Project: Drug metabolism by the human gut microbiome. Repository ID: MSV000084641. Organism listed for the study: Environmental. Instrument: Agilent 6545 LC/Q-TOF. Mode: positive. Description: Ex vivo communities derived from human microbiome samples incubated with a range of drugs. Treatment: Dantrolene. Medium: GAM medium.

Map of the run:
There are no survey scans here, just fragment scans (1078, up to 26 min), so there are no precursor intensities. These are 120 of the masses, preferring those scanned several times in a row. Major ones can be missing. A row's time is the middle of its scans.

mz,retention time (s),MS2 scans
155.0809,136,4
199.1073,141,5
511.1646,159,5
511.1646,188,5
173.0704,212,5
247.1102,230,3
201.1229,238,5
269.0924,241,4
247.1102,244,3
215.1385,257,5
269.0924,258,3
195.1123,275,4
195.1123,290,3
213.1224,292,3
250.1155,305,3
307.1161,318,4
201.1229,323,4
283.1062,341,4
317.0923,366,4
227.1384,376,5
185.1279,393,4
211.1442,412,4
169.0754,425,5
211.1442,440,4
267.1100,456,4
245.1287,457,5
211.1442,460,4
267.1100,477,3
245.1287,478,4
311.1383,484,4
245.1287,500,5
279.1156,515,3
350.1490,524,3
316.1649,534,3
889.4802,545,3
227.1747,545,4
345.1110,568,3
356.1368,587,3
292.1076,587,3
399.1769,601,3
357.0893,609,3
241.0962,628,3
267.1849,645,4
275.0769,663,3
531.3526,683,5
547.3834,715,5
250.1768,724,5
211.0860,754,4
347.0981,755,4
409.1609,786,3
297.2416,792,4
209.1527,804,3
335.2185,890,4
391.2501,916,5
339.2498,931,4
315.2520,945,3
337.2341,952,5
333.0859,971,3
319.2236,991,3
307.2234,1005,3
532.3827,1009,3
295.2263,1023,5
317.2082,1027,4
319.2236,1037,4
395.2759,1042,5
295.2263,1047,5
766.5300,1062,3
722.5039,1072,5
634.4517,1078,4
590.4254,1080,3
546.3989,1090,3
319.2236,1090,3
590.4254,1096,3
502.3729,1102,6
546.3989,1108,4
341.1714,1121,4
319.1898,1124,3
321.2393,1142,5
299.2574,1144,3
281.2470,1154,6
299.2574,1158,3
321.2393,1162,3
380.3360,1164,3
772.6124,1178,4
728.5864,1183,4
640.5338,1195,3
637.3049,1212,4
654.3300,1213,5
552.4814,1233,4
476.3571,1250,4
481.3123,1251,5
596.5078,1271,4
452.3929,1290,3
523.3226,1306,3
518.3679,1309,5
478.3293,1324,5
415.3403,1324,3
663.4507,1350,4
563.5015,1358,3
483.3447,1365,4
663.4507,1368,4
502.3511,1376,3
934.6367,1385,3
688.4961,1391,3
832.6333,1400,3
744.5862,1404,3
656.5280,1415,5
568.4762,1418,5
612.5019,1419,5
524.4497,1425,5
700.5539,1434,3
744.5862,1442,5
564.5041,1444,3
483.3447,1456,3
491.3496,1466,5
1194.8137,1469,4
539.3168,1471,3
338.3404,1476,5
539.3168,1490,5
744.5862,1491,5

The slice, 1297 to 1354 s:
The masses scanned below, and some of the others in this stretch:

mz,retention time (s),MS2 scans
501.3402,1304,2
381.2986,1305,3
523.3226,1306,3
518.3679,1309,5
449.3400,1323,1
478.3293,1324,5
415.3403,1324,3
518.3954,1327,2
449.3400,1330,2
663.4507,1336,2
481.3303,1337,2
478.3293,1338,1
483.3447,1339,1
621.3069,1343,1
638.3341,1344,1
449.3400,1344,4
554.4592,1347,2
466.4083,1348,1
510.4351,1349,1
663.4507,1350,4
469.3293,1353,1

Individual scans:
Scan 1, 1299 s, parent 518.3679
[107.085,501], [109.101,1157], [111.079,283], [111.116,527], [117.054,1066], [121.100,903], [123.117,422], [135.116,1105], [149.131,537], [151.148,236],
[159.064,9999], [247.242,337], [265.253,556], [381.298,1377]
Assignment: Ion C27H52NO8+, likely [M+NH4]+ of C27H48O8; structure open.
Structure candidates for C27H48O8 [M+NH4]+, most likely first: 2,3-diacetyloxypropyl 12-acetyloxyoctadecanoate, CCCCCCC(CCCCCCCCCCC(=O)OCC(COC(C)=O)OC(C)=O)OC(C)=O, p=0.23 | CCCCCCCC(CCCCCCCCCC(=O)OCC(COC(C)=O)OC(C)=O)OC(C)=O, p=0.08 | 2,3-diacetyloxypropyl 10-acetyloxyoctadecanoate, CCCCCCCCC(CCCCCCCCC(=O)OCC(COC(C)=O)OC(C)=O)OC(C)=O, p=0.08 | 2,3-diacetyloxypropyl 9-acetyloxyoctadecanoate, CCCCCCCCCC(CCCCCCCC(=O)OCC(COC(C)=O)OC(C)=O)OC(C)=O, p=0.07 | 1,3-diacetyloxypropan-2-yl 12-acetyloxyoctadecanoate, CCCCCCC(CCCCCCCCCCC(=O)OC(COC(C)=O)COC(C)=O)OC(C)=O, p=0.05 | not listed, p=0.49
Peaks: 107.085 C8H11+ | 109.101 C8H13+ | 111.116 C8H15+ | 117.054 C5H9O3+ | 121.100 C9H13+ | 123.117 C9H15+ | 135.116 C10H15+ | 149.131 C11H17+ | 159.064 C7H11O4+ | 265.253 C18H33O+ | 381.298 C23H41O4+

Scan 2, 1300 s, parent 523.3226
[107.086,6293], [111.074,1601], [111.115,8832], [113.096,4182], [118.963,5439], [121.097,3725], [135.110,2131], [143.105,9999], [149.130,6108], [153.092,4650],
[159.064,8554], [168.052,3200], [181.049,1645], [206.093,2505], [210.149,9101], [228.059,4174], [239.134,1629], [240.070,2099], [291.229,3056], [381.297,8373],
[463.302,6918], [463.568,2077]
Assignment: Comes out with scan 1, and together they fit one molecule, C27H48O8, as [M+NH4]+ there and [M+Na]+ here. [M+Na]+ of C27H48O8; a weak lead is 2,3-diacetyloxypropyl 10-acetyloxyoctadecanoate, CCCCCCCCC(CCCCCCCCC(=O)OCC(COC(C)=O)OC(C)=O)OC(C)=O or something close to it. Another ion of the same compound would help confirm this.
Peaks: 107.086 C8H11+ | 111.115 C8H15+ | 113.096 C7H13O+ | 143.105 C8H15O2+ | 159.064 C7H11O4+ | 181.049 C9H9O4+

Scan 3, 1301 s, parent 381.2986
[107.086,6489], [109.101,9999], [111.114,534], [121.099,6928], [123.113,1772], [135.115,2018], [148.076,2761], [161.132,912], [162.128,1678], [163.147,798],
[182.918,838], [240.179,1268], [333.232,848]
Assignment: The ion is C23H41O4+.
Peaks: 107.086 C8H11+ | 109.101 C8H13+ | 121.099 C9H13+ | 135.115 C10H15+ | 161.132 C12H17+ | 163.147 C12H19+

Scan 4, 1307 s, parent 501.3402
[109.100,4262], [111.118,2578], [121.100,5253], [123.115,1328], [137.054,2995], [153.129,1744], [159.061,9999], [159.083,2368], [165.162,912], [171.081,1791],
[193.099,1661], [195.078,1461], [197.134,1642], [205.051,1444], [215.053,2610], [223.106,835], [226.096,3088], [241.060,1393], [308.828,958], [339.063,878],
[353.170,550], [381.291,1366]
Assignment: Appears at about the same time as scan 2, and together they fit one molecule, C27H48O8, as [M+Na]+ there and [M+H]+ here. So this ion is probably C27H49O8+.

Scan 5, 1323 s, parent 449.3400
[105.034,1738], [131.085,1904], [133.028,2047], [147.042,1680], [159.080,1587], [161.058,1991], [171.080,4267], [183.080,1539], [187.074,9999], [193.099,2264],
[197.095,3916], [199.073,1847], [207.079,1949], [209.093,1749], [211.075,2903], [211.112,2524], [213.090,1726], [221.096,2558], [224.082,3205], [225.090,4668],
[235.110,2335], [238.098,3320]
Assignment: Ion C31H45O2+, likely [M+H]+ of C31H44O2; structure open. Likely class: Prenol lipids.
Structure candidates, most likely first: Phytonadione epoxide, (E,2S,3R)-, CC(=CCC12OC1(C)C(=O)c1ccccc1C2=O)CCCC(C)CCCC(C)CCCC(C)C as [M+H-H2O]+, p=0.09 | CC(C=CCC(C)CCCC(C)CCCC(C)C)=CC=C1C(=O)c2ccccc2C(=O)C1C as [M+H]+ (in silico), p=0.06 | C#CC(C)(CCCC(C)CCCC(C)CCCC(C)C)C1=C(C)C(=O)c2ccccc2C1=O as [M+H]+, p=0.03 | not listed, p=0.82
Peaks: 105.034 C7H5O+ | 131.085 C10H11+ | 133.028 C8H5O2+ | 147.042 C9H7O2+ | 159.080 C11H11O+ | 161.058 C10H9O2+ | 171.080 C12H11O+ | 183.080 C13H11O+ | 187.074 C12H11O2+ | 193.099 C15H13+ | 197.095 C14H13O+ | 199.073 C13H11O2+ | 207.079 C15H11O+ | 211.075 C14H11O2+ | 211.112 C15H15O+ | 213.090 C14H13O2+ | 221.096 C16H13O+ | 225.090 C15H13O2+ | 235.110 C17H15O+

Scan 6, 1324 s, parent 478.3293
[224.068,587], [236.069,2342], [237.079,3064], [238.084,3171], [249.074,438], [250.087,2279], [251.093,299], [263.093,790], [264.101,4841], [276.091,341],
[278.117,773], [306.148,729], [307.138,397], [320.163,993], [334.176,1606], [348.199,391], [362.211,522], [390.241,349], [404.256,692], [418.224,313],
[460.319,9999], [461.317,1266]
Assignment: Ion C31H44NO3+, likely [M+H]+ of C31H43NO3; structure open.
Peaks: 224.068 C14H10NO2+ | 236.069 C15H10NO2+ | 238.084 C15H12NO2+ | 250.087 C16H12NO2+ | 264.101 C17H14NO2+ | 278.117 C18H16NO2+ | 306.148 C20H20NO2+ | 320.163 C21H22NO2+ | 334.176 C22H24NO2+ | 362.211 C24H28NO2+ | 404.256 C27H34NO2+ | 460.319 C31H42NO2+

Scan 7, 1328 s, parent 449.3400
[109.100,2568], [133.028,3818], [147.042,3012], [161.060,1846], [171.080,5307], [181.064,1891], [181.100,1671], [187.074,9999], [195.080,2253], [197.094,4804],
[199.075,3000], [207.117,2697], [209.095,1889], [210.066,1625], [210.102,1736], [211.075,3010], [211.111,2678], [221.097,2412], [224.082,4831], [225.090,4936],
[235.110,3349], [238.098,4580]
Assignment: Ion C31H45O2+, likely [M+H]+ of C31H44O2; structure open. Likely class: Prenol lipids.
Structure candidates, most likely first: CC(=CCC1=C(C)C(=O)c2ccccc2C1=O)CCC=C(C)CCCC(C)CCCC(C)C as [M+H]+, p=0.27 | Phytonadione epoxide, (E,2S,3R)-, CC(=CCC12OC1(C)C(=O)c1ccccc1C2=O)CCCC(C)CCCC(C)CCCC(C)C as [M+H-H2O]+, p=0.09 | not listed, p=0.64
Peaks: 109.100 C8H13+ | 133.028 C8H5O2+ | 147.042 C9H7O2+ | 161.060 C10H9O2+ | 171.080 C12H11O+ | 181.064 C13H9O+ | 181.100 C14H13+ | 187.074 C12H11O2+ | 195.080 C14H11O+ | 197.094 C14H13O+ | 199.075 C13H11O2+ | 207.117 C16H15+ | 209.095 C15H13O+ | 211.075 C14H11O2+ | 211.111 C15H15O+ | 221.097 C16H13O+ | 225.090 C15H13O2+ | 235.110 C17H15O+

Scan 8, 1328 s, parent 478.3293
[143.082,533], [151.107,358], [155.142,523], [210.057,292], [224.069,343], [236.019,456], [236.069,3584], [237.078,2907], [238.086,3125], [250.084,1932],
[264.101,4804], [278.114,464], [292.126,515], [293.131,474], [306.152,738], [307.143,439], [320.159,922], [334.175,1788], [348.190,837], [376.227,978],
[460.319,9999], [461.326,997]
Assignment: Ion C31H44NO3+, likely [M+H]+ of C31H43NO3; structure open.
Peaks: 155.142 C10H19O+ | 236.069 C15H10NO2+ | 238.086 C15H12NO2+ | 250.084 C16H12NO2+ | 264.101 C17H14NO2+ | 278.114 C18H16NO2+ | 376.227 C25H30NO2+ | 460.319 C31H42NO2+

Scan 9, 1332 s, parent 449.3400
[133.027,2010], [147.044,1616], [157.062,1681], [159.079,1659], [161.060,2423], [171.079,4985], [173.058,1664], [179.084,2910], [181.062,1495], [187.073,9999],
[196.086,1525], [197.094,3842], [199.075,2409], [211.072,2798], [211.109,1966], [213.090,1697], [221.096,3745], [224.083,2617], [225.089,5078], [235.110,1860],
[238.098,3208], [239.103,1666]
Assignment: Ion C31H45O2+, likely [M+H]+ of C31H44O2; structure open. Likely class: Prenol lipids.
Structure candidates, most likely first: Phytonadione epoxide, (E,2S,3R)-, CC(=CCC12OC1(C)C(=O)c1ccccc1C2=O)CCCC(C)CCCC(C)CCCC(C)C as [M+H-H2O]+, p=0.09 | CC(C=CCC(C)CCCC(C)CCCC(C)C)=CC=C1C(=O)c2ccccc2C(=O)C1C as [M+H]+ (in silico), p=0.06 | C#CC(C)(CCCC(C)CCCC(C)CCCC(C)C)C1=C(C)C(=O)c2ccccc2C1=O as [M+H]+, p=0.03 | not listed, p=0.82
Peaks: 133.027 C8H5O2+ | 147.044 C9H7O2+ | 159.079 C11H11O+ | 161.060 C10H9O2+ | 171.079 C12H11O+ | 173.058 C11H9O2+ | 179.084 C14H11+ | 181.062 C13H9O+ | 187.073 C12H11O2+ | 197.094 C14H13O+ | 199.075 C13H11O2+ | 211.072 C14H11O2+ | 211.109 C15H15O+ | 213.090 C14H13O2+ | 221.096 C16H13O+ | 225.089 C15H13O2+ | 235.110 C17H15O+ | 239.103 C16H15O2+

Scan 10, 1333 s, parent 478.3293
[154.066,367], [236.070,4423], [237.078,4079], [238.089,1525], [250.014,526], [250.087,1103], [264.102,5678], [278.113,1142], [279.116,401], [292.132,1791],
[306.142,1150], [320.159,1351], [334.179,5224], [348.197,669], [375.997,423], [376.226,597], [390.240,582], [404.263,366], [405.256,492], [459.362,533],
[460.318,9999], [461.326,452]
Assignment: Ion C31H44NO3+, likely [M+H]+ of C31H43NO3; structure open.
Peaks: 236.070 C15H10NO2+ | 250.087 C16H12NO2+ | 264.102 C17H14NO2+ | 292.132 C19H18NO2+ | 334.179 C22H24NO2+ | 348.197 C23H26NO2+ | 376.226 C25H30NO2+ | 390.240 C26H32NO2+ | 460.318 C31H42NO2+

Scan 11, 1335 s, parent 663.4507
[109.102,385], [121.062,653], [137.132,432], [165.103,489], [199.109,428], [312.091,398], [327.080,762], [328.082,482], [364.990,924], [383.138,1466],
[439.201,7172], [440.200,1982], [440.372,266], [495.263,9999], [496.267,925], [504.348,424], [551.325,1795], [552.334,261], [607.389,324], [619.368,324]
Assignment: [M+H]+ of C42H63O4P; probably Tris(2,4-di-tert-butylphenyl)phosphate, CC(C)(C)c1ccc(OP(=O)(Oc2ccc(C(C)(C)C)cc2C(C)(C)C)Oc2ccc(C(C)(C)C)cc2C(C)(C)C)c(C(C)(C)C)c1 or a near isomer. Likely class: Organic phosphoric acids and derivatives.
Structure candidates for C42H63O4P [M+H]+, most likely first: Tris(2,4-di-tert-butylphenyl)phosphate, CC(C)(C)c1ccc(OP(=O)(Oc2ccc(C(C)(C)C)cc2C(C)(C)C)Oc2ccc(C(C)(C)C)cc2C(C)(C)C)c(C(C)(C)C)c1, p=0.50 | tris(3,5-ditert-butylphenyl) phosphate, CC(C)(C)c1cc(OP(=O)(Oc2cc(C(C)(C)C)cc(C(C)(C)C)c2)Oc2cc(C(C)(C)C)cc(C(C)(C)C)c2)cc(C(C)(C)C)c1, p=0.03 | not listed, p=0.47
Peaks: 137.132 C10H17+ | 199.109 C7H20O4P+ | 383.138 C22H24O4P+ | 439.201 C26H32O4P+ | 495.263 C30H40O4P+ | 551.325 C34H48O4P+

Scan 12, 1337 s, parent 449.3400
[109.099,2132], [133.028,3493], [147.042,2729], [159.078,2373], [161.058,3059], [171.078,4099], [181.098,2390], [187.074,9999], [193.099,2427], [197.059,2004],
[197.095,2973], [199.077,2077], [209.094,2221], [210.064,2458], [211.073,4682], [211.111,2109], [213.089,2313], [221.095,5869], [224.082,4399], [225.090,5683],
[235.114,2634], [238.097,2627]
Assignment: Ion C31H45O2+, likely [M+H]+ of C31H44O2; structure open. Likely class: Prenol lipids.
Structure candidates, most likely first: CC(=CCC1=C(C)C(=O)c2ccccc2C1=O)CCC=C(C)CCCC(C)CCCC(C)C as [M+H]+, p=0.27 | Phytonadione epoxide, (E,2S,3R)-, CC(=CCC12OC1(C)C(=O)c1ccccc1C2=O)CCCC(C)CCCC(C)CCCC(C)C as [M+H-H2O]+, p=0.09 | not listed, p=0.64
Peaks: 133.028 C8H5O2+ | 147.042 C9H7O2+ | 159.078 C11H11O+ | 161.058 C10H9O2+ | 171.078 C12H11O+ | 187.074 C12H11O2+ | 193.099 C15H13+ | 197.059 C13H9O2+ | 197.095 C14H13O+ | 209.094 C15H13O+ | 211.073 C14H11O2+ | 211.111 C15H15O+ | 213.089 C14H13O2+ | 221.095 C16H13O+ | 225.090 C15H13O2+

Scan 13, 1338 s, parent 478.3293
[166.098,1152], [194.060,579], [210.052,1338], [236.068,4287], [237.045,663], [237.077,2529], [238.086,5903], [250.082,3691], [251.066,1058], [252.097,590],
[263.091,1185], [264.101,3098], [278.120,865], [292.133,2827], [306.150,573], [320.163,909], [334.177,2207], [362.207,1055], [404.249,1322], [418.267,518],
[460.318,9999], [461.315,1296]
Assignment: Ion C31H44NO3+, likely [M+H]+ of C31H43NO3; structure open.
Peaks: 194.060 C13H8NO+ | 210.052 C13H8NO2+ | 236.068 C15H10NO2+ | 238.086 C15H12NO2+ | 264.101 C17H14NO2+ | 292.133 C19H18NO2+ | 306.150 C20H20NO2+ | 320.163 C21H22NO2+ | 334.177 C22H24NO2+ | 362.207 C24H28NO2+ | 460.318 C31H42NO2+

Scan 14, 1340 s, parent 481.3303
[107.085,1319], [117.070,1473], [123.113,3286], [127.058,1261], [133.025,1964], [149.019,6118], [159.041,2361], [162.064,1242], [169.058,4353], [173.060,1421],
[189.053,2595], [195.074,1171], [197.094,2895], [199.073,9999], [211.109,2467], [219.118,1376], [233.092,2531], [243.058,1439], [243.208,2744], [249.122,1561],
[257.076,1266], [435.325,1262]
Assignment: Mass differences fit CH2O2 to 435.325. Low-mass fragments fit 117.070 C9H9+, 107.085 C8H11+. Formula: undetermined. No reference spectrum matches.

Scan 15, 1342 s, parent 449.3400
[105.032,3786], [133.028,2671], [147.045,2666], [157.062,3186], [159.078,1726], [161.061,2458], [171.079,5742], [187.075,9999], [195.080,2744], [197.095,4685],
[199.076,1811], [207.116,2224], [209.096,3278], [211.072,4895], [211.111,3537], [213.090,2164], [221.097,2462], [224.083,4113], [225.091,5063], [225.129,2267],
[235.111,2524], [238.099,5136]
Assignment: Ion C31H45O2+, likely [M+H]+ of C31H44O2; structure open. Likely class: Prenol lipids.
Structure candidates, most likely first: Phytonadione epoxide, (E,2S,3R)-, CC(=CCC12OC1(C)C(=O)c1ccccc1C2=O)CCCC(C)CCCC(C)CCCC(C)C as [M+H-H2O]+, p=0.09 | CC(C=CCC(C)CCCC(C)CCCC(C)C)=CC=C1C(=O)c2ccccc2C(=O)C1C as [M+H]+ (in silico), p=0.06 | C#CC(C)(CCCC(C)CCCC(C)CCCC(C)C)C1=C(C)C(=O)c2ccccc2C1=O as [M+H]+, p=0.03 | not listed, p=0.82
Peaks: 105.032 C7H5O+ | 133.028 C8H5O2+ | 159.078 C11H11O+ | 171.079 C12H11O+ | 187.075 C12H11O2+ | 195.080 C14H11O+ | 197.095 C14H13O+ | 199.076 C13H11O2+ | 207.116 C16H15+ | 209.096 C15H13O+ | 211.111 C15H15O+ | 213.090 C14H13O2+ | 225.091 C15H13O2+ | 235.111 C17H15O+

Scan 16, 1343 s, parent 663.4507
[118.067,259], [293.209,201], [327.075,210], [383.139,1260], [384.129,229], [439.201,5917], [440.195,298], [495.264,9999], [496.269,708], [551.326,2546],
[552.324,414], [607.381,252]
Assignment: Formula: undetermined. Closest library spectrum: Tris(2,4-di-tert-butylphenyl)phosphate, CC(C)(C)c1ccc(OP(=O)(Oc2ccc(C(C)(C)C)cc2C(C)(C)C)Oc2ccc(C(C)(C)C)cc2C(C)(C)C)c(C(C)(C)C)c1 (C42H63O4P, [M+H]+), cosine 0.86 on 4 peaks; too weak to name it.

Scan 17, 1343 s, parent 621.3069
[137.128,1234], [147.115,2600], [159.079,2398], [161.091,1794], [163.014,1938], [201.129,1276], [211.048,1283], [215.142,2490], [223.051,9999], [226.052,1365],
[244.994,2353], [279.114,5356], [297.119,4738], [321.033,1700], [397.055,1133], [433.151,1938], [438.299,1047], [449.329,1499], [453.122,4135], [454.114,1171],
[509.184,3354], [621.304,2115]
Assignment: Tentative composition C33H51O7P2+.
Structure candidates for C33H50O7P2 [M+H]+, most likely first: CC(C)(C)c1ccc(OP2OCC3(CO2)COP(=O)(Oc2ccc(C(C)(C)C)cc2C(C)(C)C)OC3)c(C(C)(C)C)c1, p=0.12 | CC(C)(C)c1ccc(OP2OCC3(CO2)COP(Oc2ccc(C(C)(C)C)cc2C(C)(C)CO)OC3)c(C(C)(C)C)c1 (in silico), p=0.05 | CC(C)(C)c1ccc(OP2OCC3(CO2)COP(Oc2ccc(C(C)(C)CO)cc2C(C)(C)C)OC3)c(C(C)(C)C)c1 (in silico), p=0.04 | not listed, p=0.79
Peaks: 147.115 C11H15+ | 159.079 C11H11O+ | 163.014 C5H8O4P+ | 215.142 C15H19O+ | 223.051 C11H12O3P+ | 244.994 C5H11O7P2+ | 397.055 C17H19O7P2+ | 433.151 C19H31O7P2+ | 453.122 C21H27O7P2+ | 509.184 C25H35O7P2+ | 621.304 precursor

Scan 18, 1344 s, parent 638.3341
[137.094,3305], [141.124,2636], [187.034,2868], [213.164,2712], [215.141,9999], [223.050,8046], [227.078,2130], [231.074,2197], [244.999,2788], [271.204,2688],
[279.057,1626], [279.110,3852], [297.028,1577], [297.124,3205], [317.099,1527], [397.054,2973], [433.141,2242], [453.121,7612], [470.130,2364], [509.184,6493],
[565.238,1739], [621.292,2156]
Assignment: Tentative composition C33H54NO7P2+. This scan alone may not settle the call.
Structure candidates for C33H50O7P2 [M+NH4]+, most likely first: CC(C)(C)c1ccc(OP2OCC3(CO2)COP(=O)(Oc2ccc(C(C)(C)C)cc2C(C)(C)C)OC3)c(C(C)(C)C)c1, p=0.34 | not listed, p=0.66
Peaks: 213.164 C16H21+ | 215.141 C15H19O+ | 271.204 C19H27O+ | 279.110 C8H25O6P2+ | 453.121 C21H27O7P2+ | 509.184 C25H35O7P2+

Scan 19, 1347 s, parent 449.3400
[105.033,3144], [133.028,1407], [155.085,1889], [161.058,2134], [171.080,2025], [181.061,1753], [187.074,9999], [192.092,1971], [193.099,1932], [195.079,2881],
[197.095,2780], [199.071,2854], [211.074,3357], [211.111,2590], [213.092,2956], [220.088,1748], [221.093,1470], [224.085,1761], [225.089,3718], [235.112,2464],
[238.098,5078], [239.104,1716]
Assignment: Ion C31H45O2+, likely [M+H]+ of C31H44O2; structure open. Likely class: Prenol lipids.
Structure candidates, most likely first: CC(=CCC1=C(C)C(=O)c2ccccc2C1=O)CCC=C(C)CCCC(C)CCCC(C)C as [M+H]+, p=0.27 | Phytonadione epoxide, (E,2S,3R)-, CC(=CCC12OC1(C)C(=O)c1ccccc1C2=O)CCCC(C)CCCC(C)CCCC(C)C as [M+H-H2O]+, p=0.09 | not listed, p=0.64
Peaks: 105.033 C7H5O+ | 133.028 C8H5O2+ | 155.085 C12H11+ | 161.058 C10H9O2+ | 171.080 C12H11O+ | 187.074 C12H11O2+ | 193.099 C15H13+ | 195.079 C14H11O+ | 197.095 C14H13O+ | 211.074 C14H11O2+ | 211.111 C15H15O+ | 213.092 C14H13O2+ | 221.093 C16H13O+ | 225.089 C15H13O2+ | 235.112 C17H15O+

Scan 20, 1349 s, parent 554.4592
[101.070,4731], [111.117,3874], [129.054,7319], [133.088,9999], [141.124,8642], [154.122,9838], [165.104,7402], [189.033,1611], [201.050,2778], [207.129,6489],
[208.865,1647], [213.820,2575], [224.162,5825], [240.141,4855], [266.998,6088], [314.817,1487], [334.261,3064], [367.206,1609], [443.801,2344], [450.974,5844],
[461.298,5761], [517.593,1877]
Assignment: Low-mass fragments fit 111.117 C8H15+, 101.070 C4H9N2O+. Formula: undetermined. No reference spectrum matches.

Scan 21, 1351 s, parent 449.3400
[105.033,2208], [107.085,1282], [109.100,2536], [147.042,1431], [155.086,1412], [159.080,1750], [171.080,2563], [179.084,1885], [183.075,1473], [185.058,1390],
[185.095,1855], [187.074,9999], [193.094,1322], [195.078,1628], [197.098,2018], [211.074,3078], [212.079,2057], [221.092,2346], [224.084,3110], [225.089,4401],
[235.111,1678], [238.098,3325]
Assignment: Ion C31H45O2+, likely [M+H]+ of C31H44O2; structure open. Likely class: Prenol lipids.
Structure candidates, most likely first: CC(=CCC1=C(C)C(=O)c2ccccc2C1=O)CCC=C(C)CCCC(C)CCCC(C)C as [M+H]+, p=0.27 | Phytonadione epoxide, (E,2S,3R)-, CC(=CCC12OC1(C)C(=O)c1ccccc1C2=O)CCCC(C)CCCC(C)CCCC(C)C as [M+H-H2O]+, p=0.09 | not listed, p=0.64
Peaks: 105.033 C7H5O+ | 107.085 C8H11+ | 109.100 C8H13+ | 159.080 C11H11O+ | 171.080 C12H11O+ | 179.084 C14H11+ | 185.058 C12H9O2+ | 185.095 C13H13O+ | 187.074 C12H11O2+ | 211.074 C14H11O2+ | 225.089 C15H13O2+ | 235.111 C17H15O+

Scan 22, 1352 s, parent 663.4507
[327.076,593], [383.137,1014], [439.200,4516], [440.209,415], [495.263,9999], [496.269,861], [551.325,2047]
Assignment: Formula: undetermined. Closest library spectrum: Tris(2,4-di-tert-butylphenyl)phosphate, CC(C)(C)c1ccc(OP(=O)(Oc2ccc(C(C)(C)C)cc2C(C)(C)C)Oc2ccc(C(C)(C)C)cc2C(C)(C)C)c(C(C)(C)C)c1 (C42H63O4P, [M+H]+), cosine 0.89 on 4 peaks; too weak to name it.

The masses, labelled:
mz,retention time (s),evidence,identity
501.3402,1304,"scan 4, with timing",probably [M+H]+ of the molecule that gives 523.3226 (C27H48O8)
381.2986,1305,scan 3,C23H41O4+
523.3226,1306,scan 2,"tentatively 2,3-diacetyloxypropyl 10-acetyloxyoctadecanoate or an isomer, C27H48O8 [M+Na]+"
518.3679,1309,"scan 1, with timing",probably [M+NH4]+ of the molecule that gives 523.3226 (C27H48O8)
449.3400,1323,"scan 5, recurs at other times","probably C31H44O2 [M+H]+ (perhaps background, or a peak's tail)"
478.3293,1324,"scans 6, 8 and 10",probably C31H43NO3 [M+H]+
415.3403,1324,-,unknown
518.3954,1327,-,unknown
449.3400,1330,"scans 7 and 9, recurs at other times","probably C31H44O2 [M+H]+ (perhaps background, or a peak's tail)"
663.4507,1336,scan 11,"likely Tris(2,4-di-tert-butylphenyl)phosphate or an isomer, C42H63O4P [M+H]+, usually a lab contaminant"
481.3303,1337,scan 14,unknown
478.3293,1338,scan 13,probably C31H43NO3 [M+H]+
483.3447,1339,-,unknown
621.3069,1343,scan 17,tentatively C33H51O7P2+
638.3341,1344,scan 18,tentatively C33H54NO7P2+
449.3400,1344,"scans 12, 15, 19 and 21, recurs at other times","probably C31H44O2 [M+H]+ (perhaps background, or a peak's tail)"
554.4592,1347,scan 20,unknown
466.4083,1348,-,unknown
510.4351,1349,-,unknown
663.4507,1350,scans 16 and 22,unknown
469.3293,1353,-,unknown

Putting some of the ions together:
- At 1306 s, 3 masses probably come from one molecule, tentatively 2,3-diacetyloxypropyl 10-acetyloxyoctadecanoate or an isomer (C27H48O8): 523.3226 [M+Na]+, 501.3402 [M+H]+ and 518.3679 [M+NH4]+.